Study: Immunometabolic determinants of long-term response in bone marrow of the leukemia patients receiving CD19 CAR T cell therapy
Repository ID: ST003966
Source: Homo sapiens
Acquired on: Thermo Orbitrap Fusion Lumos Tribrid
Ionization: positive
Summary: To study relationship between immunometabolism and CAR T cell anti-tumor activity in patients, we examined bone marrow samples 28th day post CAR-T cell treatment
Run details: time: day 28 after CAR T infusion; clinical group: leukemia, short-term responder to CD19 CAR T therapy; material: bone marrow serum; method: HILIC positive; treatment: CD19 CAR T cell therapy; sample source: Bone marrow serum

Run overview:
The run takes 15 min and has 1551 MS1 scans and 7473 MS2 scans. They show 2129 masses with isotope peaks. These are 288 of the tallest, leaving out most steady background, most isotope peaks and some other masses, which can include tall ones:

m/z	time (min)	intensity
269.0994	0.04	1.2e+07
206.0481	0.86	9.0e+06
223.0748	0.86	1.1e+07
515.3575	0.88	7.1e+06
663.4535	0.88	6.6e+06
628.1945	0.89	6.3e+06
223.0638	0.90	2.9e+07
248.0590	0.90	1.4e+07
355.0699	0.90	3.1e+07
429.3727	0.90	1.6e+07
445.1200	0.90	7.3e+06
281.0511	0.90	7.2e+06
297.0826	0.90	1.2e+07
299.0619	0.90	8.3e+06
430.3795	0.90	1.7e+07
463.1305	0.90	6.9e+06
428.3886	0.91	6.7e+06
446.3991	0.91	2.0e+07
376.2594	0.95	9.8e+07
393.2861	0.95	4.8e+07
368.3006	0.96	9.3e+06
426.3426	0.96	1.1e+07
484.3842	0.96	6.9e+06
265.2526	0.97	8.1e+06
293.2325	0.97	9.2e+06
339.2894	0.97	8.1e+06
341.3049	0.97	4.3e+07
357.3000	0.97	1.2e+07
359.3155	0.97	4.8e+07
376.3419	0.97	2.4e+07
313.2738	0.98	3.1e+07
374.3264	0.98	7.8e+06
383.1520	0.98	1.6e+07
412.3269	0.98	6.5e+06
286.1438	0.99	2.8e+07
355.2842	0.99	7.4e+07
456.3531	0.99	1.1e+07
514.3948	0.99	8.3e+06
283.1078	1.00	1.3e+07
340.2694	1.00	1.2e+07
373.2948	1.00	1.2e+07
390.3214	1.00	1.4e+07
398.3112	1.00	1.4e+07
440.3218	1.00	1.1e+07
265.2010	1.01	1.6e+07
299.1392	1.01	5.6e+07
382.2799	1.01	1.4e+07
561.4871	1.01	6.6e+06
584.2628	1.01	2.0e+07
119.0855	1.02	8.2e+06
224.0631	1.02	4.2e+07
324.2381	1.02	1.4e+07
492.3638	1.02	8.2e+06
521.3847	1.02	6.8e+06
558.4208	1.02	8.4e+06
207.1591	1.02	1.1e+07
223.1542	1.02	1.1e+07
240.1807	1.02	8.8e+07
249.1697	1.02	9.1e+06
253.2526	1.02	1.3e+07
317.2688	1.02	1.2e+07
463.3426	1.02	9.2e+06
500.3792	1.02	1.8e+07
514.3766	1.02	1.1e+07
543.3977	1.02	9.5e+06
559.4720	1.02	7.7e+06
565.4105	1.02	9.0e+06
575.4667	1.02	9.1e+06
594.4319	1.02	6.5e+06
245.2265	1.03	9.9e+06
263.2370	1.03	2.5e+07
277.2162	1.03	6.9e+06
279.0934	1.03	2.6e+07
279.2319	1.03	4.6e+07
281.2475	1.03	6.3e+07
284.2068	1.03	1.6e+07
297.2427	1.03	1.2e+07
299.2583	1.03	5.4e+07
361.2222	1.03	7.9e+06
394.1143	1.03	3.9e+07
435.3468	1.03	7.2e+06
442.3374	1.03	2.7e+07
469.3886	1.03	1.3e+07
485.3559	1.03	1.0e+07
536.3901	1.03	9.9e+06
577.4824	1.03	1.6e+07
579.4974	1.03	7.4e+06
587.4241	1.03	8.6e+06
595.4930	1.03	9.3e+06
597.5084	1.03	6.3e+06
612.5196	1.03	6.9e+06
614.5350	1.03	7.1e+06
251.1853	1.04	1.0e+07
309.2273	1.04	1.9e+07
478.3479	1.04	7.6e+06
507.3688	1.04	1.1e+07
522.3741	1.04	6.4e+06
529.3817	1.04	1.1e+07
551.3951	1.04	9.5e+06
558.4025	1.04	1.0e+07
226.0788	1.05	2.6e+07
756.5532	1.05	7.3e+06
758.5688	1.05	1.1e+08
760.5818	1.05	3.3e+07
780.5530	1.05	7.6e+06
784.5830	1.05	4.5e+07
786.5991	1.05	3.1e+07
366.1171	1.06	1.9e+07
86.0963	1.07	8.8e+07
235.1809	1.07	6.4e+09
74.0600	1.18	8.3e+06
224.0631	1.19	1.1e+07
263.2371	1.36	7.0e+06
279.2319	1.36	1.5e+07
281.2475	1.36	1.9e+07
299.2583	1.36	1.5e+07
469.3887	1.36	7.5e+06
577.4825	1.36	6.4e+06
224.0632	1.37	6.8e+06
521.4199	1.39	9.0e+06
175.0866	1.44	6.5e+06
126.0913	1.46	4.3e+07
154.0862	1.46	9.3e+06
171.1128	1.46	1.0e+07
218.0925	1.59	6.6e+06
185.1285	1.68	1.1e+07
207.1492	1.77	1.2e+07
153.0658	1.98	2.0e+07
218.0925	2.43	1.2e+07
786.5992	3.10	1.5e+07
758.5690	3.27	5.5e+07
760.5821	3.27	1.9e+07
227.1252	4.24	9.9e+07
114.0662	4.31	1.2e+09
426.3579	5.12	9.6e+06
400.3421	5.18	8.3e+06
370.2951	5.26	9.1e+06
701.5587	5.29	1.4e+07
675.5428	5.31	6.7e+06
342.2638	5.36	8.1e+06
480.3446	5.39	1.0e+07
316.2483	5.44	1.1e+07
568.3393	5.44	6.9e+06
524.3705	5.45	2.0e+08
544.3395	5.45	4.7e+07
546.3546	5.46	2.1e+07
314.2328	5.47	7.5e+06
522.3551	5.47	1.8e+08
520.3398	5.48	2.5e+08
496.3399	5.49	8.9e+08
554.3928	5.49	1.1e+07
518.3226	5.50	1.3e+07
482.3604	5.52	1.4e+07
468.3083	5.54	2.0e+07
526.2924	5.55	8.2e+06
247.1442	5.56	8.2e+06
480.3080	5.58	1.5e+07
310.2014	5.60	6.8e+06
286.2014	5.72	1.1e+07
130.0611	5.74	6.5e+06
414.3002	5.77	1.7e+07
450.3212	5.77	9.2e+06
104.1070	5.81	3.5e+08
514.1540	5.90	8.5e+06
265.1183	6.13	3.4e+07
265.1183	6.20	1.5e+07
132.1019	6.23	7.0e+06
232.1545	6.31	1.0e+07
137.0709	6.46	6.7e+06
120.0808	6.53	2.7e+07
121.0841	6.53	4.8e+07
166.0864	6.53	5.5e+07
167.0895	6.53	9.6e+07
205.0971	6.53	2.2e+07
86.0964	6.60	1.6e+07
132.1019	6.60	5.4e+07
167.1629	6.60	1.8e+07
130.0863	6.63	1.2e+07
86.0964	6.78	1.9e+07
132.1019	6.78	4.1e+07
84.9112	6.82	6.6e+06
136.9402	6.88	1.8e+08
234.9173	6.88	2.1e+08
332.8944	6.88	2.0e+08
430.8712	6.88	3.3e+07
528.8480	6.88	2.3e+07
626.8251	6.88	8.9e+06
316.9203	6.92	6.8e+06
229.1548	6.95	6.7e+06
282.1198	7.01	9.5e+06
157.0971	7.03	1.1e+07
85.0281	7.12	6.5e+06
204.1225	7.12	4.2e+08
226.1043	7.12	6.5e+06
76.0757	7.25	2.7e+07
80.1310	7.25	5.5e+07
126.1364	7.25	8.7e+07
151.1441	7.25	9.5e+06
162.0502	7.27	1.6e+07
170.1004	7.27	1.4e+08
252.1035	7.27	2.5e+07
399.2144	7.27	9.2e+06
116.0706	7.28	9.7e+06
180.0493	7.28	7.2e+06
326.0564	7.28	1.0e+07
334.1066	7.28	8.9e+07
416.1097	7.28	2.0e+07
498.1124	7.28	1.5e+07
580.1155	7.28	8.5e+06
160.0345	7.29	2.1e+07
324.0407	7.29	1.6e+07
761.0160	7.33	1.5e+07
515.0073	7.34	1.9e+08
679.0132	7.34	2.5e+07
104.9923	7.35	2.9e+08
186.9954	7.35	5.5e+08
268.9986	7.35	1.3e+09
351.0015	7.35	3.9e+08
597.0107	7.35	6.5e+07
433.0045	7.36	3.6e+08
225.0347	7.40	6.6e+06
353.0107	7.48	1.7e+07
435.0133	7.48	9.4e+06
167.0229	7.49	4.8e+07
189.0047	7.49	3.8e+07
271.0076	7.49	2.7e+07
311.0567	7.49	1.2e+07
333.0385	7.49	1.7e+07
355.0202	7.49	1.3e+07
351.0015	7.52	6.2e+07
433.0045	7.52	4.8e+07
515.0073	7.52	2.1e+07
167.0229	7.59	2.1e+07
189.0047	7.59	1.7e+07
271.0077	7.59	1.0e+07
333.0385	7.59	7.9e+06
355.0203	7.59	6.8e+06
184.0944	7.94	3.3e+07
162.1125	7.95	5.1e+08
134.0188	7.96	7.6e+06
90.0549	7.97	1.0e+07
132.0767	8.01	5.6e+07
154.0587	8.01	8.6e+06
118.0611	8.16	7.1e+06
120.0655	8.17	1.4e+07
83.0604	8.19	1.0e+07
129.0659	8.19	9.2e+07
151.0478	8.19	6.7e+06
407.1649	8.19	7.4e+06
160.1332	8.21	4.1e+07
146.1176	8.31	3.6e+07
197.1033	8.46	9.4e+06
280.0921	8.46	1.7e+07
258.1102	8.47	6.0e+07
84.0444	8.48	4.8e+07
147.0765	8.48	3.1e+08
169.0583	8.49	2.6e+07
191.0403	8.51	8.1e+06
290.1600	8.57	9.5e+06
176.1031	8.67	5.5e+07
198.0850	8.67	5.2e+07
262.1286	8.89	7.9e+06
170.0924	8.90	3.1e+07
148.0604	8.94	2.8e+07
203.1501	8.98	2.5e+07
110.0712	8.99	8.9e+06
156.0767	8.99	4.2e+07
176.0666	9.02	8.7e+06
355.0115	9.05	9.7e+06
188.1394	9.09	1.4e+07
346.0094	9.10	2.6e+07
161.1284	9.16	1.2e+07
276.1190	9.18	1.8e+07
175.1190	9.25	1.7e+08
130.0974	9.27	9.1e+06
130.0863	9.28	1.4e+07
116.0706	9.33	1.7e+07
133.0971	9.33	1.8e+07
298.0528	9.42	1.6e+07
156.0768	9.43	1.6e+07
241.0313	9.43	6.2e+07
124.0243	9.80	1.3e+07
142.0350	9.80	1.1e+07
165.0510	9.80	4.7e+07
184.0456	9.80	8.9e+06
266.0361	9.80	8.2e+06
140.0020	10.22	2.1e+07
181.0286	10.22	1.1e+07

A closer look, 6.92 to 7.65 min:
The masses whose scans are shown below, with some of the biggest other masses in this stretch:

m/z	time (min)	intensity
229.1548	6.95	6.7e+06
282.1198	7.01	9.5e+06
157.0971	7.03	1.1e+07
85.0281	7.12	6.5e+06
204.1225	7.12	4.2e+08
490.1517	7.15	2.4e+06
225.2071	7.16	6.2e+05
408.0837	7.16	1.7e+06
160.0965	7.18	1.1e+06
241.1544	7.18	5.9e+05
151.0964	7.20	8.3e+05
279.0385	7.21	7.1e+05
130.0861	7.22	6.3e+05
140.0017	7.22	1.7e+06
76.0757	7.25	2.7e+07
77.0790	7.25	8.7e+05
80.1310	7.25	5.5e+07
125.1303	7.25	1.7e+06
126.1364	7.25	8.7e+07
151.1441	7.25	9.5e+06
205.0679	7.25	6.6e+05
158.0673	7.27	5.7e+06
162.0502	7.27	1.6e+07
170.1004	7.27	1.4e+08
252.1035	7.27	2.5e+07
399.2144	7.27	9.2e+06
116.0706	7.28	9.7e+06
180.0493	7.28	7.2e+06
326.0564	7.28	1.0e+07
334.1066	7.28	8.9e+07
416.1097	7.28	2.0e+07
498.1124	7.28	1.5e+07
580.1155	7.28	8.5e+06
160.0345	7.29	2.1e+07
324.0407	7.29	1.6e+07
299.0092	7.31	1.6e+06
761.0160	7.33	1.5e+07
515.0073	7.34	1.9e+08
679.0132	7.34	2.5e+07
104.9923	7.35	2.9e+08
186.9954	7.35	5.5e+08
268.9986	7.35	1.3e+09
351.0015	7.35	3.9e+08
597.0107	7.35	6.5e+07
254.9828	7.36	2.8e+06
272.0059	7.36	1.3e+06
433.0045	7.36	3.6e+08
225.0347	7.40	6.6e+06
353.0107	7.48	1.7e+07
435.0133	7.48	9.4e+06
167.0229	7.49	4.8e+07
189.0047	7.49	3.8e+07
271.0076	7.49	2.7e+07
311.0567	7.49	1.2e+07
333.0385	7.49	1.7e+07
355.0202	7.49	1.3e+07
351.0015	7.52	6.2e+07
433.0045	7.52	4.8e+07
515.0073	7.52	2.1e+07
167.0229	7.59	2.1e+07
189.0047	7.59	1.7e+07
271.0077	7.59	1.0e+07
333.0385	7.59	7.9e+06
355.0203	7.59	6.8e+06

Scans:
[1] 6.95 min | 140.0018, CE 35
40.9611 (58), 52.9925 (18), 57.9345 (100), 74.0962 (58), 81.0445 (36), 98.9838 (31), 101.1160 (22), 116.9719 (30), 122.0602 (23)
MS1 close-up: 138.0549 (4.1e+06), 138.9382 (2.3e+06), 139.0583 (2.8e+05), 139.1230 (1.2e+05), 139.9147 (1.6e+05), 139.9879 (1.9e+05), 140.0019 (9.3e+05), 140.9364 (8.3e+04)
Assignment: Likely inorganic or metal-containing ion. (p = 0.80)

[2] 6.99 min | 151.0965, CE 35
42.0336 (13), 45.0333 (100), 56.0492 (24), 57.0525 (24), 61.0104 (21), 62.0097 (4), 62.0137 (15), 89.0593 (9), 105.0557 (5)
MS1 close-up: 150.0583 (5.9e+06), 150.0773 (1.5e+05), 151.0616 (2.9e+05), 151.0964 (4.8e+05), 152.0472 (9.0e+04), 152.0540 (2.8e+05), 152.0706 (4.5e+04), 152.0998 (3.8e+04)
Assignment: [M+H]+ of C6H14O4; best candidate, uncertain: Triethylene glycol, OCCOCCOCCO. (p = 0.63). Class: Organooxygen compounds.
Candidates for C6H14O4 [M+H]+, with the chance of each: Triethylene glycol, OCCOCCOCCO: 63% | 1-[1-(2-hydroxyethoxy)ethoxy]ethanol, CC(O)OC(C)OCCO: 5% | 1-[1-(1-hydroxyethoxy)ethoxy]ethanol, CC(O)OC(C)OC(C)O: 4% | none of these: 28%
Peak assignments: 45.0333 C2H5O+ | 89.0593 C4H9O2+

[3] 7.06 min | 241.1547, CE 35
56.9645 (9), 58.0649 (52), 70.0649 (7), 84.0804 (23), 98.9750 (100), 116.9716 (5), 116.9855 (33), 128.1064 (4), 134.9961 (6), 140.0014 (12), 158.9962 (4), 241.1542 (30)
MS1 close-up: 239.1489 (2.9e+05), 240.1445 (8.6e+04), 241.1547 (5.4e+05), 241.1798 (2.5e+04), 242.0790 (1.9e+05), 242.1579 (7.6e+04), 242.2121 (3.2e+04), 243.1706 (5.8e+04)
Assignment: By mass alone: 84.0804 C5H10N+, 70.0649 C4H8N+, 58.0649 C3H8N+. Possible markers: 84.0804 (lysine or pipecolate immonium). Formula: undetermined. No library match.

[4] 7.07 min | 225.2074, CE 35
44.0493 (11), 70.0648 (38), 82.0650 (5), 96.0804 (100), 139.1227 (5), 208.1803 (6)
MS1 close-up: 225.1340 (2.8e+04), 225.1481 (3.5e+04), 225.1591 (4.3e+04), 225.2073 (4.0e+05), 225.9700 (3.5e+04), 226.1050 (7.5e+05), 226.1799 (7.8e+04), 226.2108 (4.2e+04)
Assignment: Ion C12H25N4+, likely [M+H]+ of C12H24N4; structure open. (p = 0.91).
Candidates for C12H24N4 [M+H]+, with the chance of each: CC1CC2NC(C)NC3NC(C)CC(N1)C23: 9% | 5,12-dimethyl-1,4,8,11-tetrazacyclotetradeca-4,11-diene, CC1=NCCNCCC(C)=NCCNCC1: 8% | CC1CC2NC(C)CC3NC(C)CC(N1)N32: 7% | none of these: 76%
Peak assignments: 44.0493 C2H6N+ | 70.0648 C4H8N+ | 82.0650 C5H8N+ | 96.0804 C6H10N+ | 139.1227 C8H15N2+ | 208.1803 C12H22N3+

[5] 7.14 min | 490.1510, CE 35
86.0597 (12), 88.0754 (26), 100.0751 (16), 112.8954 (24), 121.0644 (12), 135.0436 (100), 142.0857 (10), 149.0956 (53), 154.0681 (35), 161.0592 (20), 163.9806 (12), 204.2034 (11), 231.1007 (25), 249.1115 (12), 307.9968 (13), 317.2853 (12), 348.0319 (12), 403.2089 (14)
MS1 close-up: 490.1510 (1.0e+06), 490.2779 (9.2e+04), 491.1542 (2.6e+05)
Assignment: By mass alone: 149.0956 C10H13O+, 142.0857 C7H12NO2+, 121.0644 C8H9O+, 100.0751 C5H10NO+, 88.0754 C4H10NO+, 86.0597 C4H8NO+. Formula: undetermined. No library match.

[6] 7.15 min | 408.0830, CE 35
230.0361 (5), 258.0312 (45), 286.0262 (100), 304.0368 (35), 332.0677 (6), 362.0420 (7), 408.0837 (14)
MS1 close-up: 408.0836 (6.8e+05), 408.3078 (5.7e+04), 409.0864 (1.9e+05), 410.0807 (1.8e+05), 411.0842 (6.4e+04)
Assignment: Tentatively CCOC(=O)c1c(COCC(=O)O)nc(C)c(C(=O)O)c1-c1ccccc1Cl or a related isomer (C19H18ClNO7, [M+H]+). (p = 0.52).
Candidates for C19H18ClNO7 [M+H]+, with the chance of each: CCOC(=O)c1c(COCC(=O)O)nc(C)c(C(=O)O)c1-c1ccccc1Cl: 40% | CCOC(=O)c1c(C)nc(CO)c(C(=O)OCC(=O)O)c1-c1ccccc1Cl (in silico): 3% | none of these: 57%
Peak assignments: 230.0361 C13H9ClNO+ | 258.0312 C14H9ClNO2+ | 286.0262 C15H9ClNO3+ | 304.0368 C15H11ClNO4+ | 332.0677 C17H15ClNO4+ | 362.0420 C17H13ClNO6+ | 408.0837 precursor

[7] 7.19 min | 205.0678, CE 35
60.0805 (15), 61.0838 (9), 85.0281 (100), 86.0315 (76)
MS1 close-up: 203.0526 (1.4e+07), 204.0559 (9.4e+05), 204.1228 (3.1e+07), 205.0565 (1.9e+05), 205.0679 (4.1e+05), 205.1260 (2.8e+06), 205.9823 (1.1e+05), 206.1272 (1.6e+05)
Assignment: [M+Na]+ of C6H14O6; probably Mannitol, OCC(O)C(O)C(O)C(O)CO or a near isomer. (p = 0.82) The spectrum may be mixed.
Peak assignments: 85.0281 C4H5O2+

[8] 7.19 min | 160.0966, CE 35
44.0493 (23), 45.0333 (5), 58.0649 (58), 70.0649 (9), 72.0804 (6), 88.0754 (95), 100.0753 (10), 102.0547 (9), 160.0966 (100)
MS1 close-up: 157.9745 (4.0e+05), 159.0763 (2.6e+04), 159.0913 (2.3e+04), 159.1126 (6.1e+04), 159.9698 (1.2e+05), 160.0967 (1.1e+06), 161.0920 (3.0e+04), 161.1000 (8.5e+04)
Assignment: [M+H]+ of C7H13NO3; best candidate, uncertain: Betonicine, C[N+]1(C)CC(O)CC1C(=O)[O-]. (p = 0.55).
Candidates for C7H13NO3 [M+H]+, with the chance of each: Betonicine, C[N+]1(C)CC(O)CC1C(=O)[O-]: 55% | none of these: 45%
Peak assignments: 44.0493 C2H6N+ | 45.0333 C2H5O+ | 58.0649 C3H8N+ | 70.0649 C4H8N+ | 72.0804 C4H10N+ | 88.0754 C4H10NO+ | 100.0753 C5H10NO+ | 102.0547 C4H8NO2+ | 160.0966 precursor

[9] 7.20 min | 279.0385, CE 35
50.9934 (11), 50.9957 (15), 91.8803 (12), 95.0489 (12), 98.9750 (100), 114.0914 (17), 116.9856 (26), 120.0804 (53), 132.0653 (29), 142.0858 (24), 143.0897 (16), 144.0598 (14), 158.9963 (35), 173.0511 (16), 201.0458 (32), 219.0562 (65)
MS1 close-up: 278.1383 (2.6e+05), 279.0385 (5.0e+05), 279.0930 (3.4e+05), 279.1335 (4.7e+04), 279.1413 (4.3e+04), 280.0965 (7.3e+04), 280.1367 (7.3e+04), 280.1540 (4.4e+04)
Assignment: Losses from the precursor: C6H10O5 to 116.9856, C6H12O6 to 98.9750. By mass alone: 142.0858 C7H12NO2+, 132.0653 C5H10NO3+, 114.0914 C6H12NO+, 95.0489 C6H7O+. Formula: undetermined. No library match.

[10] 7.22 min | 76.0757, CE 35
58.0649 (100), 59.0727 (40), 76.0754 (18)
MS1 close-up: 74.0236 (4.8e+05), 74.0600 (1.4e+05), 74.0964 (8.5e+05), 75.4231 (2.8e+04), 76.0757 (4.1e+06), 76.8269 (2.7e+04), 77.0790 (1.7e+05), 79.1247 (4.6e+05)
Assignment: Composition C3H10NO+; not identified further. Possibly formed in the source. (p = 1.00).
Peak assignments: 58.0649 C3H8N+ | 76.0754 precursor

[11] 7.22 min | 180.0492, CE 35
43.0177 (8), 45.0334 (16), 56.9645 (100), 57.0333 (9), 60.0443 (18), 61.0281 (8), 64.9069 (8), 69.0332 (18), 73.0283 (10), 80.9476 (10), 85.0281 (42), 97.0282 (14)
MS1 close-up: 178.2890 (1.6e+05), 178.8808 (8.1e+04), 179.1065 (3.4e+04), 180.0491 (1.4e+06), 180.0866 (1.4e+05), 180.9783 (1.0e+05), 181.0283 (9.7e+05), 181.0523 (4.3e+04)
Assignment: Composition C4H7N5NaO2+; not identified further. This ion alone may not settle the call.

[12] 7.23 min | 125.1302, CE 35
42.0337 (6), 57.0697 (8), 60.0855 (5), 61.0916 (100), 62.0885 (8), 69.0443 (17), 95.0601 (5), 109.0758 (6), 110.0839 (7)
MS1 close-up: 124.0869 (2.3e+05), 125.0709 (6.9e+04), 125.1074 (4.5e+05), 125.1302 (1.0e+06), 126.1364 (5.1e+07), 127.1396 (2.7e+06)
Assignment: Formula: undetermined. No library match.

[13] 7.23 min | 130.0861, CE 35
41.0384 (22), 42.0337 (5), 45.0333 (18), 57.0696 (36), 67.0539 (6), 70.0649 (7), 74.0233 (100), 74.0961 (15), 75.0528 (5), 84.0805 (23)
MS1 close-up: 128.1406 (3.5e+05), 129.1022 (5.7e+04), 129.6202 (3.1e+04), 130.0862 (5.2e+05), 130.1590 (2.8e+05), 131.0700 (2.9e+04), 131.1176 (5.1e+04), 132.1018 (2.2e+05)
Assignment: Composition C6H12NO2+; not identified further. (p = 1.00). Class: Carboxylic acids and derivatives.
Peak assignments: 41.0384 C3H5+ | 42.0337 C2H4N+ | 45.0333 C2H5O+ | 57.0696 C4H9+ | 67.0539 C5H7+ | 70.0649 C4H8N+ | 74.0233 C2H4NO2+ | 74.0961 C4H12N+ | 84.0805 C5H10N+

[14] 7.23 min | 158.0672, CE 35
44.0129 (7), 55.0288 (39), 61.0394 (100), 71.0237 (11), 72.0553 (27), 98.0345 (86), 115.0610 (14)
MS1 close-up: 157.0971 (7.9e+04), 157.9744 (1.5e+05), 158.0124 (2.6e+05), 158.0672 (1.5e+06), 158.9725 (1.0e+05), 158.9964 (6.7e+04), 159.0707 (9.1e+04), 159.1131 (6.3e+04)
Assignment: Ion C4H8N5O2+, likely [M+H]+ of C4H7N5O2; structure open. (p = 0.99).
Candidates for C4H7N5O2 [M+H]+, with the chance of each: NC(=O)NC1N=CNC(=O)N1 (in silico): 10% | NC(=O)NC1NC(=O)N=C1N (in silico): 4% | O=C1NNC2NC(=O)NC2N1 (in silico): 3% | none of these: 83%
Peak assignments: 44.0129 CH2NO+ | 55.0288 C2H3N2+ | 71.0237 C2H3N2O+ | 98.0345 C3H4N3O+

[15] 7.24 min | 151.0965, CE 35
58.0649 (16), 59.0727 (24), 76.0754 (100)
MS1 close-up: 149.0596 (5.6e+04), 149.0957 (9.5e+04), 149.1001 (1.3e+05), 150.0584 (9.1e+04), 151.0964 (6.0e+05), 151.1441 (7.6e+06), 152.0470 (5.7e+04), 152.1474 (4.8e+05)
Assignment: Tentative composition C6H15O4+. Some main peaks are unassigned, so the spectrum may be mixed. The spectrum may be mixed.

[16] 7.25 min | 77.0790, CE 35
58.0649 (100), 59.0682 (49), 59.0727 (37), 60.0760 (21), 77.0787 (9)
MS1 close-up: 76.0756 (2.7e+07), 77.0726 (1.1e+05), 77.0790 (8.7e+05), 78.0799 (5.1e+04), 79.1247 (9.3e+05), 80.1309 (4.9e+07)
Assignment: Likely Trimethylamine N-oxide, C[N+](C)(C)[O-] (C3H9NO, [M+H]+). (p = 0.83) Class: Organonitrogen compounds. What was isolated is the M+1 isotope of that ion.

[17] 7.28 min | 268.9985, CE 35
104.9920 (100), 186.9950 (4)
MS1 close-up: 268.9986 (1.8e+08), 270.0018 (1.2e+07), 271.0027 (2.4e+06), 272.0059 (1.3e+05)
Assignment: Likely salt cluster ion: C6H9O6Na4+. (p = 0.97)

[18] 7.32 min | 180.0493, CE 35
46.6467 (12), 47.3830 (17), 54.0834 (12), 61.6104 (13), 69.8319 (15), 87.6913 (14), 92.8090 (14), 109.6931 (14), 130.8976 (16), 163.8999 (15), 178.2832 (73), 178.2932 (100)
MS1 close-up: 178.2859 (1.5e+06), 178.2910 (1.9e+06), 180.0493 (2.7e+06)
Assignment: Comes out with scan 14, and the two masses fit one molecule, C4H7N5O2, as [M+H]+ there and [M+Na]+ here. So this ion is probably C4H7N5NaO2+.

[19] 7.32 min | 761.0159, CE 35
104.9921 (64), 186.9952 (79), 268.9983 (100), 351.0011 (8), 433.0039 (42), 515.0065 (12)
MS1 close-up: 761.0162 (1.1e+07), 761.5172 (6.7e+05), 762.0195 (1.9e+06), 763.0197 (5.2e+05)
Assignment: Likely salt cluster ion: C18H27O18Na10+. (p = 0.63)

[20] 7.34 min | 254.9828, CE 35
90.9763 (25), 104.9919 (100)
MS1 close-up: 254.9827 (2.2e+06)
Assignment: Likely salt cluster ion: C5H7O6Na4+. (p = 0.97)

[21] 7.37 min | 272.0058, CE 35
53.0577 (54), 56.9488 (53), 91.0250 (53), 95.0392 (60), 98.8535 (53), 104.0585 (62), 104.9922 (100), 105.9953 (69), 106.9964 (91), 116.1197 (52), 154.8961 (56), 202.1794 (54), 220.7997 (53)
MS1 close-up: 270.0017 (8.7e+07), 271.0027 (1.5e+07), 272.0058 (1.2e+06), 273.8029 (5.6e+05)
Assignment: Tentative composition C4H13NNaO7P2+. Some main peaks are unassigned, so the spectrum may be mixed.

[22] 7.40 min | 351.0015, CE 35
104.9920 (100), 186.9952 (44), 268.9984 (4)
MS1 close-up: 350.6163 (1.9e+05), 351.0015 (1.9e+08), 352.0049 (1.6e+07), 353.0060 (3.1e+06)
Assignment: Likely salt cluster ion: C8H12O8Na5+. (p = 0.97)

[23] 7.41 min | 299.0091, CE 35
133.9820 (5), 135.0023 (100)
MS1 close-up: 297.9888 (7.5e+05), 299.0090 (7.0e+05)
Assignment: Ranked ion formulas (unconfirmed): C7H12N2O7PS+ 0.21. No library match.

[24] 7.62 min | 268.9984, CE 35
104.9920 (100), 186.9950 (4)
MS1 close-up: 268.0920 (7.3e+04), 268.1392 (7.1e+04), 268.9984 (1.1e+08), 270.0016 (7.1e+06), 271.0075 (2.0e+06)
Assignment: Likely salt cluster ion: C6H9O6Na4+. A better scan would help confirm this. (p = 0.95)

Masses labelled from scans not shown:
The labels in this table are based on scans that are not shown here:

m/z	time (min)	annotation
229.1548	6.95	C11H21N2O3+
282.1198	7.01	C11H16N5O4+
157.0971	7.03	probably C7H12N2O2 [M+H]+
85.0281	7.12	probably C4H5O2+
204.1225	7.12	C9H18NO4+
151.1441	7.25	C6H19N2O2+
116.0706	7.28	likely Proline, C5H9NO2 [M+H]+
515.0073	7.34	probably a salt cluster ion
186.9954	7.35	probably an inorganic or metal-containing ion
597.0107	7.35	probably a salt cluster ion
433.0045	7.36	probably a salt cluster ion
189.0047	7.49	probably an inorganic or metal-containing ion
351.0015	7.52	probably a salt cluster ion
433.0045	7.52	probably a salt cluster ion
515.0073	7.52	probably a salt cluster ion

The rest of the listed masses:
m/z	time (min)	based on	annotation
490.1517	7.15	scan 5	unlabelled
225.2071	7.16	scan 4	probably C12H24N4 [M+H]+
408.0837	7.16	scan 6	tentatively CCOC(=O)c1c(COCC(=O)O)nc(C)c(C(=O)O)c1-c1ccccc1Cl or an isomer, C19H18ClNO7 [M+H]+
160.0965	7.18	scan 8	tentatively Betonicine, C7H13NO3 [M+H]+
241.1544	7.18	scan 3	unlabelled
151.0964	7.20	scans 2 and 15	tentatively Triethylene glycol, C6H14O4 [M+H]+, usually a lab contaminant
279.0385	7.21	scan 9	unlabelled
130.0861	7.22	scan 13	C6H12NO2+
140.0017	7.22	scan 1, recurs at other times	probably an inorganic or metal-containing ion (perhaps background, or a peak's tail)
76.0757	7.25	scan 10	C3H10NO+
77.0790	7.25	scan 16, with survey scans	probably an isotope peak of 76.0757
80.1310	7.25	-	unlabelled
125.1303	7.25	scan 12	unlabelled
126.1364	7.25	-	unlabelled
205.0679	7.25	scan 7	likely Mannitol or an isomer, C6H14O6 [M+Na]+ (the spectrum may be mixed)
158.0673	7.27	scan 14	probably C4H7N5O2 [M+H]+
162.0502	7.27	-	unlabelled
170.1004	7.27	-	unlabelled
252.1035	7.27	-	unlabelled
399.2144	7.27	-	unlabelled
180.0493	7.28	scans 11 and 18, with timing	probably [M+Na]+ of the molecule that gives 158.0673 (C4H7N5O2)
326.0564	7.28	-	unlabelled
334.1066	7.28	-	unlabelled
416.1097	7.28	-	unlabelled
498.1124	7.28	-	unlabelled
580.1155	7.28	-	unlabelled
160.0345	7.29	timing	probably [M+2Na-H]+ of the molecule that gives 116.0706 (likely Proline)
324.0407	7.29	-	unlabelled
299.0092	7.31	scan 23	unlabelled
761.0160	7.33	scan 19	probably a salt cluster ion
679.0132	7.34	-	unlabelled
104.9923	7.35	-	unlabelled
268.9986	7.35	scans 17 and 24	probably a salt cluster ion
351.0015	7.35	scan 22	probably a salt cluster ion
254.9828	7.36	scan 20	probably a salt cluster ion
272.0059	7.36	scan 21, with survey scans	probably an isotope peak of 268.9986, and not the ion that its scan alone suggests
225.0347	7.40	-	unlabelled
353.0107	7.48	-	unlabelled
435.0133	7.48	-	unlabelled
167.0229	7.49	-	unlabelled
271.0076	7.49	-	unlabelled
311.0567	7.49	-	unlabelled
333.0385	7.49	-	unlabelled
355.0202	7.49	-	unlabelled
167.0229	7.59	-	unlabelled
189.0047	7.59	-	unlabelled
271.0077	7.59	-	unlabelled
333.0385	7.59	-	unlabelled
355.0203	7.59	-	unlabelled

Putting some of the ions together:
- At 7.27 min, 2 masses probably come from one molecule, C4H7N5O2: 158.0673 [M+H]+ and 180.0493 [M+Na]+.
- At 7.28 min, 2 masses probably come from one molecule, likely Proline (C5H9NO2): 116.0706 [M+H]+ and 160.0345 [M+2Na-H]+.